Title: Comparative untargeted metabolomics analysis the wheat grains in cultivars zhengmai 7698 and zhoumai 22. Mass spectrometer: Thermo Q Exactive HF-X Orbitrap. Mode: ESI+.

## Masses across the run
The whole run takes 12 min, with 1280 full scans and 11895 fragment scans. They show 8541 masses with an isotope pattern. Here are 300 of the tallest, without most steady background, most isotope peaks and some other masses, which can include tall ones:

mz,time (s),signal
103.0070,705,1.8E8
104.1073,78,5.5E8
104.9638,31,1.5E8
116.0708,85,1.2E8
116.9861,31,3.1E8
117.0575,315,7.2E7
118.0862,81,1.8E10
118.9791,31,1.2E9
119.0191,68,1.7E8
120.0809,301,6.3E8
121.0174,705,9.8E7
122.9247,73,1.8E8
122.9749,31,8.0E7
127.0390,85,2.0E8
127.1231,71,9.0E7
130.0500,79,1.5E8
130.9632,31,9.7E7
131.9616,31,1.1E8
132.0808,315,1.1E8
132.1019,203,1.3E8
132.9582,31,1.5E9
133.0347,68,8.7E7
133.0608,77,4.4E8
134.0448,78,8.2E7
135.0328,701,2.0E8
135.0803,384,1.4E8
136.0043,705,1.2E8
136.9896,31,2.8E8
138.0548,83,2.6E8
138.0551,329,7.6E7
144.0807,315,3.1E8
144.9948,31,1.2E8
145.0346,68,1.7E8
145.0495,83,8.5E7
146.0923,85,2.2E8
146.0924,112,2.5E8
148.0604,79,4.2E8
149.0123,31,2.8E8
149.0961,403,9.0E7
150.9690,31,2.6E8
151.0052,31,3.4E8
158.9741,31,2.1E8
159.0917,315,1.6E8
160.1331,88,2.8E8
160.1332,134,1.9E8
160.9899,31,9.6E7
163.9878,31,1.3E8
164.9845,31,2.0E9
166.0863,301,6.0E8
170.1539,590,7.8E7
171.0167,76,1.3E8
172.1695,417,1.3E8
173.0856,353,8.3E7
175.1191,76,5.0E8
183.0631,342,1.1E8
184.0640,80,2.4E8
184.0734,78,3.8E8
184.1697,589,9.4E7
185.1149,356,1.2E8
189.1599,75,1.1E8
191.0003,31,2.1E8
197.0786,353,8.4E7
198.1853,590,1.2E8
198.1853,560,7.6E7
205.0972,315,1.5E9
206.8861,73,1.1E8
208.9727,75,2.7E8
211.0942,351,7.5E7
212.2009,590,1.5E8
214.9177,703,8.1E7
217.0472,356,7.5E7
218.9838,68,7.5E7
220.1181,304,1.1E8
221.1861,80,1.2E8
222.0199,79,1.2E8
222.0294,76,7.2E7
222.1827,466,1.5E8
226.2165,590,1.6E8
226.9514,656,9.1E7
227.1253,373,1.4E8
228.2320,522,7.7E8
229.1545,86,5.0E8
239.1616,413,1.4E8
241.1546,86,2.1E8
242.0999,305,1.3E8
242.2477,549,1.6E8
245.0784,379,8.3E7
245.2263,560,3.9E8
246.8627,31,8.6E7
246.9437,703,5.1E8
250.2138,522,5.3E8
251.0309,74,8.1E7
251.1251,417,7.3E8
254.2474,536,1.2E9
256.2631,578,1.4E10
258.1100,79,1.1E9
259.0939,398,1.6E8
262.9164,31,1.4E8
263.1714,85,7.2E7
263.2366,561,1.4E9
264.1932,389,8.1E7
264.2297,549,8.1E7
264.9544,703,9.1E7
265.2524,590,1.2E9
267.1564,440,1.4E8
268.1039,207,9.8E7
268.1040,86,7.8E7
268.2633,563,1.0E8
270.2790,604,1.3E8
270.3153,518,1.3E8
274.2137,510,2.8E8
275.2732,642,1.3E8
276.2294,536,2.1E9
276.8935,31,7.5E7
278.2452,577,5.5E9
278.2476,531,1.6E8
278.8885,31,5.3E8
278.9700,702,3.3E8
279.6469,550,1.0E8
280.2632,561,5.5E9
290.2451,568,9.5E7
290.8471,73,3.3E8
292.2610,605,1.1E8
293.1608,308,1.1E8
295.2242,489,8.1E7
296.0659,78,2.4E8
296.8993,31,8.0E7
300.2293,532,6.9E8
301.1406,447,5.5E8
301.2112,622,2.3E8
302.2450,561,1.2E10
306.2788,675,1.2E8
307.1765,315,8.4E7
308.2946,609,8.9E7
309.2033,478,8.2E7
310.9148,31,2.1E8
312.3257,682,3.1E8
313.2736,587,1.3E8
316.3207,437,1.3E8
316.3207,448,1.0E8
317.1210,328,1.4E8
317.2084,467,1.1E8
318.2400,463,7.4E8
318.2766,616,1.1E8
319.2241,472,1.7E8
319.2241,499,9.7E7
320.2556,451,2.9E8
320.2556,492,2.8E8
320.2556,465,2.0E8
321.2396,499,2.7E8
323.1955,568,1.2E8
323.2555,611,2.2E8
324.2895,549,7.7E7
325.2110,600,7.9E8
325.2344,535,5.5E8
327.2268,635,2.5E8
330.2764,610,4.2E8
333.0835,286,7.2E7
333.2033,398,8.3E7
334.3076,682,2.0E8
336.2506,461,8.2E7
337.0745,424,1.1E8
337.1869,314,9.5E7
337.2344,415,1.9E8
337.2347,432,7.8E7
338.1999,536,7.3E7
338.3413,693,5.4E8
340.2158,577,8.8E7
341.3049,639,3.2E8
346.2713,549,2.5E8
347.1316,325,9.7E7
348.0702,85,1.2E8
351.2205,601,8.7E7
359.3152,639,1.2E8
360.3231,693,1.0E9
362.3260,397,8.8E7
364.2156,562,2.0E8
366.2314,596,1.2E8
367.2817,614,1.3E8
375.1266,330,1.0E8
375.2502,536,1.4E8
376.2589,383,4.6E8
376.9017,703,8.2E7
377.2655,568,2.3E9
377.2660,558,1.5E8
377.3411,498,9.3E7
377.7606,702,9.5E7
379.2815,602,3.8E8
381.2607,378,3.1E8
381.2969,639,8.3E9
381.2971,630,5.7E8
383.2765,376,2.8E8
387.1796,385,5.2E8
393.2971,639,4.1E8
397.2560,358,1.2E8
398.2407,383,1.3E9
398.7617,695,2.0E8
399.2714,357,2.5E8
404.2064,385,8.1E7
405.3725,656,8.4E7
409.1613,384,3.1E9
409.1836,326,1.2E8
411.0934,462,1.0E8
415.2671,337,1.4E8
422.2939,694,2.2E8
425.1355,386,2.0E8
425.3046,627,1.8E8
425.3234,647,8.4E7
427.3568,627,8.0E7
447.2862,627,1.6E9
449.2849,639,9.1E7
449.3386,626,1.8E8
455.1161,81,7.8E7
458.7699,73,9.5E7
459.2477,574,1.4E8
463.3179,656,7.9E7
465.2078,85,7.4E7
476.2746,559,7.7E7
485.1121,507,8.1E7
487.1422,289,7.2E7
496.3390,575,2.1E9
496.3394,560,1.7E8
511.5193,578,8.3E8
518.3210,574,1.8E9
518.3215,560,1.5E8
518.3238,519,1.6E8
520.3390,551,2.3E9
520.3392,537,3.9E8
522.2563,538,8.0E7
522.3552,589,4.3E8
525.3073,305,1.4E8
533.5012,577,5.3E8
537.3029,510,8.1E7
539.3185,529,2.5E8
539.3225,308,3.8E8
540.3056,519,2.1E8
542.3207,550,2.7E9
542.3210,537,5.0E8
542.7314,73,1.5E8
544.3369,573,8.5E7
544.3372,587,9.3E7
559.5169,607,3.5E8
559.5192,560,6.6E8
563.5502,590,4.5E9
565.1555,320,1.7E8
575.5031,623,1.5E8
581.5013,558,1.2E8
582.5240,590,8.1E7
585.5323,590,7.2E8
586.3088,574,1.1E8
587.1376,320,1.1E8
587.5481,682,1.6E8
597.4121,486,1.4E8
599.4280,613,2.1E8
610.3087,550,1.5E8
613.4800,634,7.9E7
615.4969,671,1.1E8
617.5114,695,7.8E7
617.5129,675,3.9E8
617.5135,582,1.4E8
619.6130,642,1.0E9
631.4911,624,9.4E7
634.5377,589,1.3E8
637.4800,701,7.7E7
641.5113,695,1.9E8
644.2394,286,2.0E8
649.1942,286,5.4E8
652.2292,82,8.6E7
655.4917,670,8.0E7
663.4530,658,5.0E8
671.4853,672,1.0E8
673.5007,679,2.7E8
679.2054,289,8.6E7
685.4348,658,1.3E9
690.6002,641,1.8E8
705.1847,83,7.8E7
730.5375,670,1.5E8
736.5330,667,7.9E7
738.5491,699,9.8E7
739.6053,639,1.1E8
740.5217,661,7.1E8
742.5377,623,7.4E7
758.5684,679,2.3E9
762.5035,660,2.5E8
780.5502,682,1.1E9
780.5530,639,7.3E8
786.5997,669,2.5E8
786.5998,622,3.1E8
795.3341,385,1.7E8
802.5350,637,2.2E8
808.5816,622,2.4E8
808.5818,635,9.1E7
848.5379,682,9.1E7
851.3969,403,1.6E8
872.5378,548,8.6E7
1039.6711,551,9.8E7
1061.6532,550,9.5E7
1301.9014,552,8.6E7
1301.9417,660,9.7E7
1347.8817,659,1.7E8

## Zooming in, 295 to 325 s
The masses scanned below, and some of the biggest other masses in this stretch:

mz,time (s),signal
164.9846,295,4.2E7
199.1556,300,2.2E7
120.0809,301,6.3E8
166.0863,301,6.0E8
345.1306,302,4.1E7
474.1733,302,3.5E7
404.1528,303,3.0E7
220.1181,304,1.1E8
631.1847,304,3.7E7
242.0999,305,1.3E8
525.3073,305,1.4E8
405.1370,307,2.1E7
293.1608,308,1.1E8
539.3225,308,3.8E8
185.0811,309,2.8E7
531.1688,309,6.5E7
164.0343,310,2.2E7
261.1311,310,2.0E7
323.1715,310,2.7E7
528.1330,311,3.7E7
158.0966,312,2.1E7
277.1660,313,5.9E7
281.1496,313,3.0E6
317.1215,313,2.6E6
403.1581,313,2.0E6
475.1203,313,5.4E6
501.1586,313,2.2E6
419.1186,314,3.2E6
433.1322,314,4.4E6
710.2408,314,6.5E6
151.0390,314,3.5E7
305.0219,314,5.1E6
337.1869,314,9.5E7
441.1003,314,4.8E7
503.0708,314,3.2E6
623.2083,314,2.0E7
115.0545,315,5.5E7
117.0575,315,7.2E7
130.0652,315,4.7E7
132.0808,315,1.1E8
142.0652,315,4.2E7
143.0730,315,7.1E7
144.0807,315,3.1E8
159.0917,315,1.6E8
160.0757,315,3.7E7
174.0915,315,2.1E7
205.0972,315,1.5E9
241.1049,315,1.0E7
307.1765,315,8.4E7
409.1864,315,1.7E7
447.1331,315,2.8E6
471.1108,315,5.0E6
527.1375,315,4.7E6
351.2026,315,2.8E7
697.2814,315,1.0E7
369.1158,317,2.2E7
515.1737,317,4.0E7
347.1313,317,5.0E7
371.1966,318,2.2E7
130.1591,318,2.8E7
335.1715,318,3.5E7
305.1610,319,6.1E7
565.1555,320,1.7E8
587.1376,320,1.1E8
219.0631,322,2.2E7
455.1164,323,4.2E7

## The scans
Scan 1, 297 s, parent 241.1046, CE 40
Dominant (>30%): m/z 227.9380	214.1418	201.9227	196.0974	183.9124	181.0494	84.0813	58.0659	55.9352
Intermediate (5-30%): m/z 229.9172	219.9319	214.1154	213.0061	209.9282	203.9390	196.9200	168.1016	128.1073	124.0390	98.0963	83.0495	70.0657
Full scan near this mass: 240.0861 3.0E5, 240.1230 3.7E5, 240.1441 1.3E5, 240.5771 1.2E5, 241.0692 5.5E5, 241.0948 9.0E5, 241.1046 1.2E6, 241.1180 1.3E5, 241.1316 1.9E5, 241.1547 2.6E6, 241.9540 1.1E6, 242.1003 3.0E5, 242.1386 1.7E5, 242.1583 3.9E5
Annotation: Fragments with one fitting formula: 98.0963 C6H12N+, 84.0813 C5H10N+, 83.0495 C5H7O+, 70.0657 C4H8N+. Possible markers: 84.0813 (lysine or pipecolate immonium), 70.0657 (proline immonium). No formula scored well. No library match. The spectrum may be mixed.

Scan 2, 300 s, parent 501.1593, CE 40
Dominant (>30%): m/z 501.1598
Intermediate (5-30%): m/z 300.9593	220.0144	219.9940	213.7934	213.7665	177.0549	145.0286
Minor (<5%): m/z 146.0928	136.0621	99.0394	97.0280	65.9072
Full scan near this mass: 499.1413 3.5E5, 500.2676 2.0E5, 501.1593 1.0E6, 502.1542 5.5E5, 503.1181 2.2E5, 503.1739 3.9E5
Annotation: Ion formula C22H29O13+; adduct and structure open. A better scan would help confirm this.

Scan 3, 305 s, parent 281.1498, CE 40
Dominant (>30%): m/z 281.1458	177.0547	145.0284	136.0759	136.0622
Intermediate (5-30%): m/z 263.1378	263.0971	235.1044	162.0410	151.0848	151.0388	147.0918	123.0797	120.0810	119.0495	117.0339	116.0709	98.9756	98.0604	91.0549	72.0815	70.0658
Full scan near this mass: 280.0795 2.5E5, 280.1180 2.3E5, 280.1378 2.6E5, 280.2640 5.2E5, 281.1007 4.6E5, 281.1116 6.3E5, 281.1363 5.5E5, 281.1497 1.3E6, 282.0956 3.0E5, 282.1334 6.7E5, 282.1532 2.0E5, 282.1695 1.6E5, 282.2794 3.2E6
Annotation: Ranked ion formulas (unconfirmed): C14H21N2O4+ 0.89. The first would be C14H20N2O4 as [M+H]+. Assuming C14H21N2O4+: assigned ions: 177.0547 C10H9O3+, 151.0388 C8H7O3+, 147.0918 C9H11N2+, 145.0284 C9H5O2+, 136.0759 C8H10NO+, 120.0810 C8H10N+, 119.0495 C8H7O+, 117.0339 C8H5O+, 116.0709 C5H10NO2+, 98.0604 C5H8NO+, 91.0549 C7H7+, 72.0815 C4H10N+, 70.0658 C4H8N+. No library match. The spectrum may be mixed.

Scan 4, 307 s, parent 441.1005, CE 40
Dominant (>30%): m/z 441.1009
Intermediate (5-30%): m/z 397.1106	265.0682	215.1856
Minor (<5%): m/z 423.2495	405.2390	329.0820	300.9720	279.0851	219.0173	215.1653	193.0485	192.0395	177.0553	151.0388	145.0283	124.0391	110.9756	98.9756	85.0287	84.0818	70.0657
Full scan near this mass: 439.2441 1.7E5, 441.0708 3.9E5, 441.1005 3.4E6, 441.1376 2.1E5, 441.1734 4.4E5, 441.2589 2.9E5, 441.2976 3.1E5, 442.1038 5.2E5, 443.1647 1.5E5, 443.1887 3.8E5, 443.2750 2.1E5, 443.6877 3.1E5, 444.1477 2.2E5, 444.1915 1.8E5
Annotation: Neutral losses: CO2 to 397.1106, C6H8O6 to 265.0682. Fragments with one fitting formula: 85.0287 C4H5O2+, 84.0818 C5H10N+, 70.0657 C4H8N+. Possible markers: 70.0657 (proline immonium). No formula scored well. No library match.

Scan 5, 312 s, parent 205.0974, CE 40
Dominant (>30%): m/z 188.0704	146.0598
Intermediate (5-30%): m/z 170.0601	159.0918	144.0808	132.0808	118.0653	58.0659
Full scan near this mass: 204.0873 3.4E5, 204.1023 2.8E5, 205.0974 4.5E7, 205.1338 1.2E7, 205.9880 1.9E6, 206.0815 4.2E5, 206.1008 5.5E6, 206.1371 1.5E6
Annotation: C11H12N2O2, seen as [M+H]+. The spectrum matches Tryptophan, NC(Cc1c[nH]c2ccccc12)C(=O)O (MSI level 2). The isomer O=C(O)CNCc1c[nH]c2ccccc12 fits about as well. (Organoheterocyclic compounds / Indoles and derivatives).
Annotated peaks:
  m/z 188.0704 C11H10NO2+ (NH3 lost)
  m/z 170.0601 C11H8NO+ (H2O + NH3 lost)
  m/z 159.0918 C10H11N2+ (CH2O2 lost)
  m/z 146.0598 C9H8NO+ (C2H5NO lost)
  m/z 144.0808 C10H10N+ (CH3NO2 lost)
  m/z 132.0808 C9H10N+ (C2H3NO2 lost)
  m/z 118.0653 C8H8N+ (C3H5NO2 lost)

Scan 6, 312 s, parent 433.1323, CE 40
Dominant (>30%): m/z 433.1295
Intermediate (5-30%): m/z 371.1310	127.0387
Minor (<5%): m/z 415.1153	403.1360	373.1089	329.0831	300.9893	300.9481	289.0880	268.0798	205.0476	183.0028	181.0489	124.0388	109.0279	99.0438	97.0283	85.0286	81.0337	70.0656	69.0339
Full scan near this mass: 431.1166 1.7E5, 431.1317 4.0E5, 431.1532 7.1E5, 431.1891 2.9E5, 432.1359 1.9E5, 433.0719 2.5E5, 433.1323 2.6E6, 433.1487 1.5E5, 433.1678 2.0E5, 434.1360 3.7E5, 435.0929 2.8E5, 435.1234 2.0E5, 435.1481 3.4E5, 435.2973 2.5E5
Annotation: Neutral losses: C12H20O10 to 109.0279. Fragments with one fitting formula: 85.0286 C4H5O2+, 81.0337 C5H5O+, 70.0656 C4H8N+, 69.0339 C4H5O+. Possible markers: 70.0656 (proline immonium). No formula scored well. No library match.

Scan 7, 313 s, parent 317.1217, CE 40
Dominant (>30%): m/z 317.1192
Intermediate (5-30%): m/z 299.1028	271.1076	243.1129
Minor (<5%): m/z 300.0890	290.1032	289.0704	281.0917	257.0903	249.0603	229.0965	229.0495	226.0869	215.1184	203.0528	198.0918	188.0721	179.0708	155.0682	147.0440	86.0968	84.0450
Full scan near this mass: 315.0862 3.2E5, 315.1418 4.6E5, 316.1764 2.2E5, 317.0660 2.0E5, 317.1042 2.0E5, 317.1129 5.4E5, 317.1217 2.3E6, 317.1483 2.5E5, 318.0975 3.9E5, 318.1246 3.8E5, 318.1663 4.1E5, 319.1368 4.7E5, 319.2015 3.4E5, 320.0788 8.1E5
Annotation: Neutral losses: C5H8 to 249.0603, C6H10O5 to 155.0682. Fragments with one fitting formula: 86.0968 C5H12N+, 84.0450 C4H6NO+. No formula scored well. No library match.

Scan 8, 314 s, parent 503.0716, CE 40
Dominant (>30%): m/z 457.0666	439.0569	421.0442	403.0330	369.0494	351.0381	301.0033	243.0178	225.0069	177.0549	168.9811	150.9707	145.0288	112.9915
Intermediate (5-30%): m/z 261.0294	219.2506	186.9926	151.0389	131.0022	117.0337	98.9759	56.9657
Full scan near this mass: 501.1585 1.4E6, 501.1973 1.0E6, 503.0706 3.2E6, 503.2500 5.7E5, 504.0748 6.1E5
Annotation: Neutral losses: CH2O2 to 457.0666, CH2O2 + H2O to 439.0569. No formula scored well. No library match.

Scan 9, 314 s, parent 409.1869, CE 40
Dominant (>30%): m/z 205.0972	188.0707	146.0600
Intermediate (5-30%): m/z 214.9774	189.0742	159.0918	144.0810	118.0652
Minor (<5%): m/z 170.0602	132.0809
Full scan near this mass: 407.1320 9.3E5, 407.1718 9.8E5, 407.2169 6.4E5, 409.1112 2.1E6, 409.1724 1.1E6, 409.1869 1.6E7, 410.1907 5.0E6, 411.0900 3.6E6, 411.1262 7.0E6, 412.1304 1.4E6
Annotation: Elutes with scan 5, and together they fit one molecule, C11H12N2O2, as [M+H]+ there and [2M+H]+ here. That would make the ion C22H25N4O4+.
Annotated peaks:
  m/z 205.0972 C11H13N2O2+
  m/z 188.0707 C11H10NO2+
  m/z 170.0602 C11H8NO+
  m/z 159.0918 C10H11N2+
  m/z 146.0600 C9H8NO+
  m/z 144.0810 C10H10N+
  m/z 132.0809 C9H10N+
  m/z 118.0652 C8H8N+

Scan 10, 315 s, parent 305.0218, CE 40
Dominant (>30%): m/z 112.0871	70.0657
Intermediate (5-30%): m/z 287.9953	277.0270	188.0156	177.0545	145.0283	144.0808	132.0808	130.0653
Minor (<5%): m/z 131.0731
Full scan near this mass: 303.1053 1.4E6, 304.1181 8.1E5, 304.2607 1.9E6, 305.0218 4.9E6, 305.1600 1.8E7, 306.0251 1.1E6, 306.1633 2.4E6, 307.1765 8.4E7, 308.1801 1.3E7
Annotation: Fragments with one fitting formula: 130.0653 C9H8N+, 70.0657 C4H8N+. Possible markers: 70.0657 (proline immonium). No formula scored well. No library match. The spectrum may be mixed.

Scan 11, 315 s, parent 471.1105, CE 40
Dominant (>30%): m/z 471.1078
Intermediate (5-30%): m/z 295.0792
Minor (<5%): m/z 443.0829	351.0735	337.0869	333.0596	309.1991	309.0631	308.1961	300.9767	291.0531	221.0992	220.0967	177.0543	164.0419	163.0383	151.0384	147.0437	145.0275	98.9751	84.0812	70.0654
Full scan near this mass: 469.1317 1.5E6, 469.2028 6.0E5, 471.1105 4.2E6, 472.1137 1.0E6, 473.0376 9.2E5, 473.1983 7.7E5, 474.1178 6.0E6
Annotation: Neutral losses: C6H8O6 to 295.0792. Fragments with one fitting formula: 84.0812 C5H10N+, 70.0654 C4H8N+. Possible markers: 84.0812 (lysine or pipecolate immonium), 70.0654 (proline immonium). No formula scored well. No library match.

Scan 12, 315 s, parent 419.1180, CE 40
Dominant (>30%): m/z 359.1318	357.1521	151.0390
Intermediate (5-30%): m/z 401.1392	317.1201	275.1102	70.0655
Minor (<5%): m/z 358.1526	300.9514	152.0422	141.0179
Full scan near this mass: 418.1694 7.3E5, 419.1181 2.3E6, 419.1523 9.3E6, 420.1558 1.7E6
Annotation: Likely formula C17H22O12 ([M+H]+, ion C17H23O12+). The spectrum may be mixed.

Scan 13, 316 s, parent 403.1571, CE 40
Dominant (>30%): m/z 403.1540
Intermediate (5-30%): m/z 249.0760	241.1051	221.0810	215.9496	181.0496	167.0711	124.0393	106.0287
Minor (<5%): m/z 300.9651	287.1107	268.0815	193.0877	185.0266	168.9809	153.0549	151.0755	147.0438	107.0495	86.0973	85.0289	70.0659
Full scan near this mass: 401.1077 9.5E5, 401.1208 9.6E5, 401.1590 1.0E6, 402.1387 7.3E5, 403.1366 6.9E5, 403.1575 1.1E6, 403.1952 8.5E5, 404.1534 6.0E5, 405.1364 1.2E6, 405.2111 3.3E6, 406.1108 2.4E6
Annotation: Neutral losses: C6H10O5 to 241.1051. Fragments with one fitting formula: 167.0711 C9H11O3+, 153.0549 C8H9O3+, 107.0495 C7H7O+, 86.0973 C5H12N+, 85.0289 C4H5O2+, 70.0659 C4H8N+. Possible markers: 86.0973 (leucine or isoleucine immonium), 70.0659 (proline immonium). No formula scored well. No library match. The spectrum may be mixed.

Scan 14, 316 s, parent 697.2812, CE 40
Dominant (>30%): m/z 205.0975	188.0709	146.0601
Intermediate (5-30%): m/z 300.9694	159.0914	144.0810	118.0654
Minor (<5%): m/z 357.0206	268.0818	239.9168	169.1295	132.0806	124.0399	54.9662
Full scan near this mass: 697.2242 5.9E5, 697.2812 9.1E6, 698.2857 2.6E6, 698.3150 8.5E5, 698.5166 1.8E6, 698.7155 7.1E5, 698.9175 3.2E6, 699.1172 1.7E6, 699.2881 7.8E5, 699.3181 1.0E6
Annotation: Ranked ion formulas (unconfirmed): C32H45N2O15+ 0.65. The first would be C32H41NO15 as [M+NH4]+. Assuming C32H45N2O15+: peaks explained: 268.0818 C12H14NO6+, 205.0975 C11H13N2O2+, 188.0709 C11H10NO2+, 159.0914 C10H11N2+, 146.0601 C9H8NO+, 144.0810 C10H10N+, 132.0806 C9H10N+, 124.0399 C6H6NO2+, 118.0654 C8H8N+. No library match.

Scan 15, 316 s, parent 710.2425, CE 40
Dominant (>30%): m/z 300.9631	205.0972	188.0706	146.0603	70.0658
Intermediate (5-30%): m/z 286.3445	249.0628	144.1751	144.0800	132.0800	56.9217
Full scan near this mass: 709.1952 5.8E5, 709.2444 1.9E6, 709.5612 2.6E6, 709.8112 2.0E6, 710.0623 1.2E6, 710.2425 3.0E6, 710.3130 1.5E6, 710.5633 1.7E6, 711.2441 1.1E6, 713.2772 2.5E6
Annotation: Fragments with one fitting formula: 144.1751 C9H22N+, 70.0658 C4H8N+. Possible markers: 70.0658 (proline immonium). No formula scored well. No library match. The spectrum may be mixed.

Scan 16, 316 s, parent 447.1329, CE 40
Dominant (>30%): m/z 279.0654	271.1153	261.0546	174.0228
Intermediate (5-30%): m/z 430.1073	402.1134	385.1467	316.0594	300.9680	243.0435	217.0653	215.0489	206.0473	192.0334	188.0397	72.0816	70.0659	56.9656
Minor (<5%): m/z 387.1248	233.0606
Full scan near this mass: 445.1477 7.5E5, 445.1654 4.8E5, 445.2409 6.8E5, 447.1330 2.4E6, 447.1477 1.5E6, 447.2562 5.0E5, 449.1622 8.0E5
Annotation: Neutral losses: NH3 to 430.1073, CH3NO to 402.1134. Ranked ion formulas (unconfirmed): C20H23N4O6S+ 0.85. Assuming C20H23N4O6S+: fragment formulas: 430.1073 C20H20N3O6S+, 402.1134 C19H20N3O5S+, 316.0594 C11H14N3O6S+, 271.1153 C17H19OS+, 192.0334 C6H10NO4S+, 174.0228 C6H8NO3S+, 72.0816 C4H10N+, 70.0659 C4H8N+. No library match.

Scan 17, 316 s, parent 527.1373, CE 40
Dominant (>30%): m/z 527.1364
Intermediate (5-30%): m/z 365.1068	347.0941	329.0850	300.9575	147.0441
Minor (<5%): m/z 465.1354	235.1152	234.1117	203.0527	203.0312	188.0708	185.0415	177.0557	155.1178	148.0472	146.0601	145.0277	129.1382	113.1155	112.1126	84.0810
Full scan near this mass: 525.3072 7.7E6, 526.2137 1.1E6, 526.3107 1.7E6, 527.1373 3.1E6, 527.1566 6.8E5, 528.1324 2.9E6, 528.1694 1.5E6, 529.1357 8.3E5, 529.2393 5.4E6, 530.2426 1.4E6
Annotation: Neutral losses: C12H20O10 to 203.0312. Fragments with one fitting formula: 129.1382 C7H17N2+, 112.1126 C7H14N+, 84.0810 C5H10N+. Possible markers: 84.0810 (lysine or pipecolate immonium). No formula scored well. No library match.

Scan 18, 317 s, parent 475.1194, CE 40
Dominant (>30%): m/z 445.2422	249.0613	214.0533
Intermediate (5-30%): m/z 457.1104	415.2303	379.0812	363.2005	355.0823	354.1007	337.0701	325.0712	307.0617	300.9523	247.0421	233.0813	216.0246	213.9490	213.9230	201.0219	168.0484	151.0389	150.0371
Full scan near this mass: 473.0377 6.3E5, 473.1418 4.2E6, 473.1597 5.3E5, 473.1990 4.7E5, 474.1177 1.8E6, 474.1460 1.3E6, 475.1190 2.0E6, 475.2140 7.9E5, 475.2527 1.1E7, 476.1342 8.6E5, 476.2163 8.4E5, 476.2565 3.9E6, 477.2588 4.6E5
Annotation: Tentative composition C18H24N3O10S+. What was isolated is the M+1 isotope of that ion. The spectrum may be mixed.

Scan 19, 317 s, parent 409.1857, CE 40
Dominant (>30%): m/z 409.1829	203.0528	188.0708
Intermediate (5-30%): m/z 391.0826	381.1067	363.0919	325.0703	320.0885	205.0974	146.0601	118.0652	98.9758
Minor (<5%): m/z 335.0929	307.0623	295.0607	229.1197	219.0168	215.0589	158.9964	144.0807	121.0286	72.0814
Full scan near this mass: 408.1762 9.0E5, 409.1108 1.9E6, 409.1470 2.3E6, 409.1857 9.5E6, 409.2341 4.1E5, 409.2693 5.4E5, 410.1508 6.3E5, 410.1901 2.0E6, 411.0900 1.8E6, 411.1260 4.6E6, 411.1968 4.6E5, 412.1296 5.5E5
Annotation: Elutes with scan 5, and the two masses fit one molecule, C11H12N2O2, as [M+H]+ there and [2M+H]+ here. Without that clue: Likely calcium adduct ion: CaC15H33N2O8+.

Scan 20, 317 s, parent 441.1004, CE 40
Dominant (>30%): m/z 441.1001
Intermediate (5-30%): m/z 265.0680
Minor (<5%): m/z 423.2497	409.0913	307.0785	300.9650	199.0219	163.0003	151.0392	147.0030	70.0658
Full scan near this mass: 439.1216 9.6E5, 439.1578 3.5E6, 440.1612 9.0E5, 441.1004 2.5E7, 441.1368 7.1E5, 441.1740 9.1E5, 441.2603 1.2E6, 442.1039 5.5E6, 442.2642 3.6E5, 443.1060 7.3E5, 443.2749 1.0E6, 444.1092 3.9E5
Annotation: Appears at about the same time as scan 12, and the two masses fit one molecule, C17H22O12, as [M+H]+ there and [M+Na]+ here. Without that clue: Neutral losses: C6H8O6 to 265.0680. Fragments with one fitting formula: 70.0658 C4H8N+. No formula scored well. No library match.

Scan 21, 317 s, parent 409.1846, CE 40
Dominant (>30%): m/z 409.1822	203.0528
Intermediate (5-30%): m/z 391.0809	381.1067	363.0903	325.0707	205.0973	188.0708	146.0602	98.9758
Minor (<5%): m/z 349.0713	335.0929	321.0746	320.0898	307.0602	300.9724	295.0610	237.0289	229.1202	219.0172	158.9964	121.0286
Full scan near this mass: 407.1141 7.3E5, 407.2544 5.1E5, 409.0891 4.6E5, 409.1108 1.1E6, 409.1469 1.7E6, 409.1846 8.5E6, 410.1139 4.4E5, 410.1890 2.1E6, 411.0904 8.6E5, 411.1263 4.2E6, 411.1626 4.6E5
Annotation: Elutes with scan 5, and together they fit one molecule, C11H12N2O2, as [M+H]+ there and [2M+H]+ here. Going by this scan only: No formula scored well. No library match.

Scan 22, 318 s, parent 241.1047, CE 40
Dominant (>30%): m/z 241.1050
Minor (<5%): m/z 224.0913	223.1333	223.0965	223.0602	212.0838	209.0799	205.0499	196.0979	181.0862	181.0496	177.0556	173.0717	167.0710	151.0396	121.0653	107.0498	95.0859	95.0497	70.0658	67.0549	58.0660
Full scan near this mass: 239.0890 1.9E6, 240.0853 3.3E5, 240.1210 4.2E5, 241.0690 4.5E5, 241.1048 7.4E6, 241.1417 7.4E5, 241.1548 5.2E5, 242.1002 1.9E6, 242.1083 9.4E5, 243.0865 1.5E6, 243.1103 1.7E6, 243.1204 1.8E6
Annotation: Neutral losses: CH4O to 209.0799. Fragments with one fitting formula: 95.0859 C7H11+, 70.0658 C4H8N+, 67.0549 C5H7+. Possible markers: 70.0658 (proline immonium). No formula scored well. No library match.

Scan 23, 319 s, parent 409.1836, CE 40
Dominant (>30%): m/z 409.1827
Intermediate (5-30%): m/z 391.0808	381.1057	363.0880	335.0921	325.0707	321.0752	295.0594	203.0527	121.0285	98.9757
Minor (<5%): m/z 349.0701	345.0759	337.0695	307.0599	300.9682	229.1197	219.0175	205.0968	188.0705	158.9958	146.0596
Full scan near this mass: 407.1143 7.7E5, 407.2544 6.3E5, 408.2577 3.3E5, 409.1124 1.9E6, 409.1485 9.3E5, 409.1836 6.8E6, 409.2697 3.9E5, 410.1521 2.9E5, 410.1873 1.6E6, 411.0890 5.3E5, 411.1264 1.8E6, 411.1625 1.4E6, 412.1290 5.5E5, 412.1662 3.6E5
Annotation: Appears at about the same time as scan 5, and together they fit one molecule, C11H12N2O2, as [M+H]+ there and [2M+H]+ here. Going by this scan only: Tentative composition C19H30NaO8+. The call may need more than this one scan.

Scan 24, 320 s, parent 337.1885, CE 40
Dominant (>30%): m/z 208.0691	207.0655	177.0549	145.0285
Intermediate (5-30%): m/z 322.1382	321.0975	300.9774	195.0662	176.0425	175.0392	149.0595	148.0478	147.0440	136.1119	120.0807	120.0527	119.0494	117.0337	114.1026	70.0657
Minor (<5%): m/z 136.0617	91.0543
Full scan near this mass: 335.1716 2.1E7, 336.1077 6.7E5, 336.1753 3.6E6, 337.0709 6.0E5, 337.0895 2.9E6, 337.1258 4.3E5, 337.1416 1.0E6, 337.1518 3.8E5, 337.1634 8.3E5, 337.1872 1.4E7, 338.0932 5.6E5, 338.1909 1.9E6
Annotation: Tentatively Sinapoylagmatine, COc1cc(C=CC(=O)NCCCCN=C(N)N)cc(OC)c1O (C16H24N4O4, [M+H]+). Class: Cinnamic acids and derivatives. A better scan would help confirm this.
Annotated peaks:
  m/z 207.0655 C11H11O4+
  m/z 195.0662 C10H11O4+
  m/z 177.0549 C10H9O3+
  m/z 175.0392 C10H7O3+
  m/z 149.0595 C9H9O2+
  m/z 147.0440 C9H7O2+
  m/z 145.0285 C9H5O2+
  m/z 136.1119 C9H14N+
  m/z 136.0617 C4H10NO4+
  m/z 120.0807 C8H10N+
  m/z 119.0494 C8H7O+
  m/z 117.0337 C8H5O+
  m/z 114.1026 C5H12N3+
  m/z 91.0543 C7H7+
  m/z 70.0657 C4H8N+
Structure candidates for C16H24N4O4 [M+H]+, most likely first:
  Sinapoylagmatine, COc1cc(C=CC(=O)NCCCCN=C(N)N)cc(OC)c1O: 0.59
  none of these: 0.41

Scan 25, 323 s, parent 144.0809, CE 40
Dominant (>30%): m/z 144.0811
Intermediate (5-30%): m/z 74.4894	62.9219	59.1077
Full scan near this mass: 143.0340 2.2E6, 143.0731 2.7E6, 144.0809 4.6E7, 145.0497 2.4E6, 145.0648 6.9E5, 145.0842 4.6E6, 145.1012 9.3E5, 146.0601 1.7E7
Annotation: Appears at about the same time as scan 5, which has this ion among its fragments, so it may be a piece formed before the scan. Without that clue: Ion formula C10H10N+; adduct and structure open. May be an in-source fragment.

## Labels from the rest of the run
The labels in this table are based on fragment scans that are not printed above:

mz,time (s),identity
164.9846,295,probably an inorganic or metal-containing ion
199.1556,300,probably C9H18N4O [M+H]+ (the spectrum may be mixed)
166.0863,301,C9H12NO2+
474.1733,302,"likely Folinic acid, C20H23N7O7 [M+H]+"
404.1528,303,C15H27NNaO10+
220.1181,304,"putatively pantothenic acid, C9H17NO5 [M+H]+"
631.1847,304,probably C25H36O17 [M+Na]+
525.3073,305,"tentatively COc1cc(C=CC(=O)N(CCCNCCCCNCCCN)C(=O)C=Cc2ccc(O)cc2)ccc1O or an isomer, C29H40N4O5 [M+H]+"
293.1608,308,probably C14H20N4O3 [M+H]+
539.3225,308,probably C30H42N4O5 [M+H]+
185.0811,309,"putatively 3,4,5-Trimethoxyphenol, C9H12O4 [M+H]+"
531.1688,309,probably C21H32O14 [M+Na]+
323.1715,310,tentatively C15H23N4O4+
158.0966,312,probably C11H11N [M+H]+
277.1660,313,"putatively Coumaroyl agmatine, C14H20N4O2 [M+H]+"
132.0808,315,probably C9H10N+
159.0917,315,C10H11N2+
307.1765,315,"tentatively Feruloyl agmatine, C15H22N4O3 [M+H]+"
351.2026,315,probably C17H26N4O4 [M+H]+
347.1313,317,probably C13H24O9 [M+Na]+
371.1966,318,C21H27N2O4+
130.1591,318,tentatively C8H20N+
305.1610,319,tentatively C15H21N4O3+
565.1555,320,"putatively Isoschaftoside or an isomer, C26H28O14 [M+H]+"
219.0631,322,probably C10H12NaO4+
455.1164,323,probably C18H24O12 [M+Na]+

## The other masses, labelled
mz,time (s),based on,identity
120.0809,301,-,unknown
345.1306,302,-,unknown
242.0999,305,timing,probably [M+Na]+ of the molecule that gives 220.1181 (putatively pantothenic acid)
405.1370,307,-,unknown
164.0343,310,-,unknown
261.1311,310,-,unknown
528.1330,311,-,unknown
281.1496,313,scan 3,unknown
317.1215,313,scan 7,unknown
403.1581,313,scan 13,unknown
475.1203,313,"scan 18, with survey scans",probably an isotope peak of 474.1180
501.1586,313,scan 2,probably C22H29O13+
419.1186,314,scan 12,probably C17H22O12 [M+H]+ (the spectrum may be mixed)
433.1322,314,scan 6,unknown
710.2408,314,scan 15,unknown
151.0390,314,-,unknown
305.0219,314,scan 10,unknown
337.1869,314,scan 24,"tentatively Sinapoylagmatine, C16H24N4O4 [M+H]+"
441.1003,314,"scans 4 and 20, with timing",probably [M+Na]+ of the molecule that gives 419.1186 (C17H22O12)
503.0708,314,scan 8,unknown
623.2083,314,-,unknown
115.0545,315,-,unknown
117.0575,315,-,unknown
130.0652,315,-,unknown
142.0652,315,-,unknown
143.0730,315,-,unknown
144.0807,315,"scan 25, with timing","C10H10N+, probably an in-source fragment of the molecule that gives 205.0972 (putatively Tryptophan or an isomer)"
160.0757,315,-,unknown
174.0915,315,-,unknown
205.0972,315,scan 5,"putatively Tryptophan or an isomer, C11H12N2O2 [M+H]+"
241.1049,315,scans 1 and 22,unknown
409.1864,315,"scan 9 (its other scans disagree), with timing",probably [2M+H]+ of the molecule that gives 205.0972 (putatively Tryptophan or an isomer)
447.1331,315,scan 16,unknown
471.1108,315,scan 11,unknown
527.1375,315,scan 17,unknown
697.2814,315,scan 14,unknown
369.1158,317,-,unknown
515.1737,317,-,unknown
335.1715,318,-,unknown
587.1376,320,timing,probably [M+Na]+ of the molecule that gives 565.1555 (putatively Isoschaftoside or an isomer)

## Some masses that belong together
- At 304 s, 2 masses probably come from one molecule, putatively pantothenic acid (C9H17NO5): 220.1181 [M+H]+ and 242.0999 [M+Na]+.
- At 314 s, 2 masses probably come from one molecule, C17H22O12: 419.1186 [M+H]+ and 441.1003 [M+Na]+.
- At 315 s, 3 masses probably come from one molecule, putatively Tryptophan or an isomer (C11H12N2O2): 205.0972 [M+H]+, 409.1864 [2M+H]+ and 144.0807 fragment.
- At 320 s, 2 masses probably come from one molecule, putatively Isoschaftoside or an isomer (C26H28O14): 565.1555 [M+H]+ and 587.1376 [M+Na]+.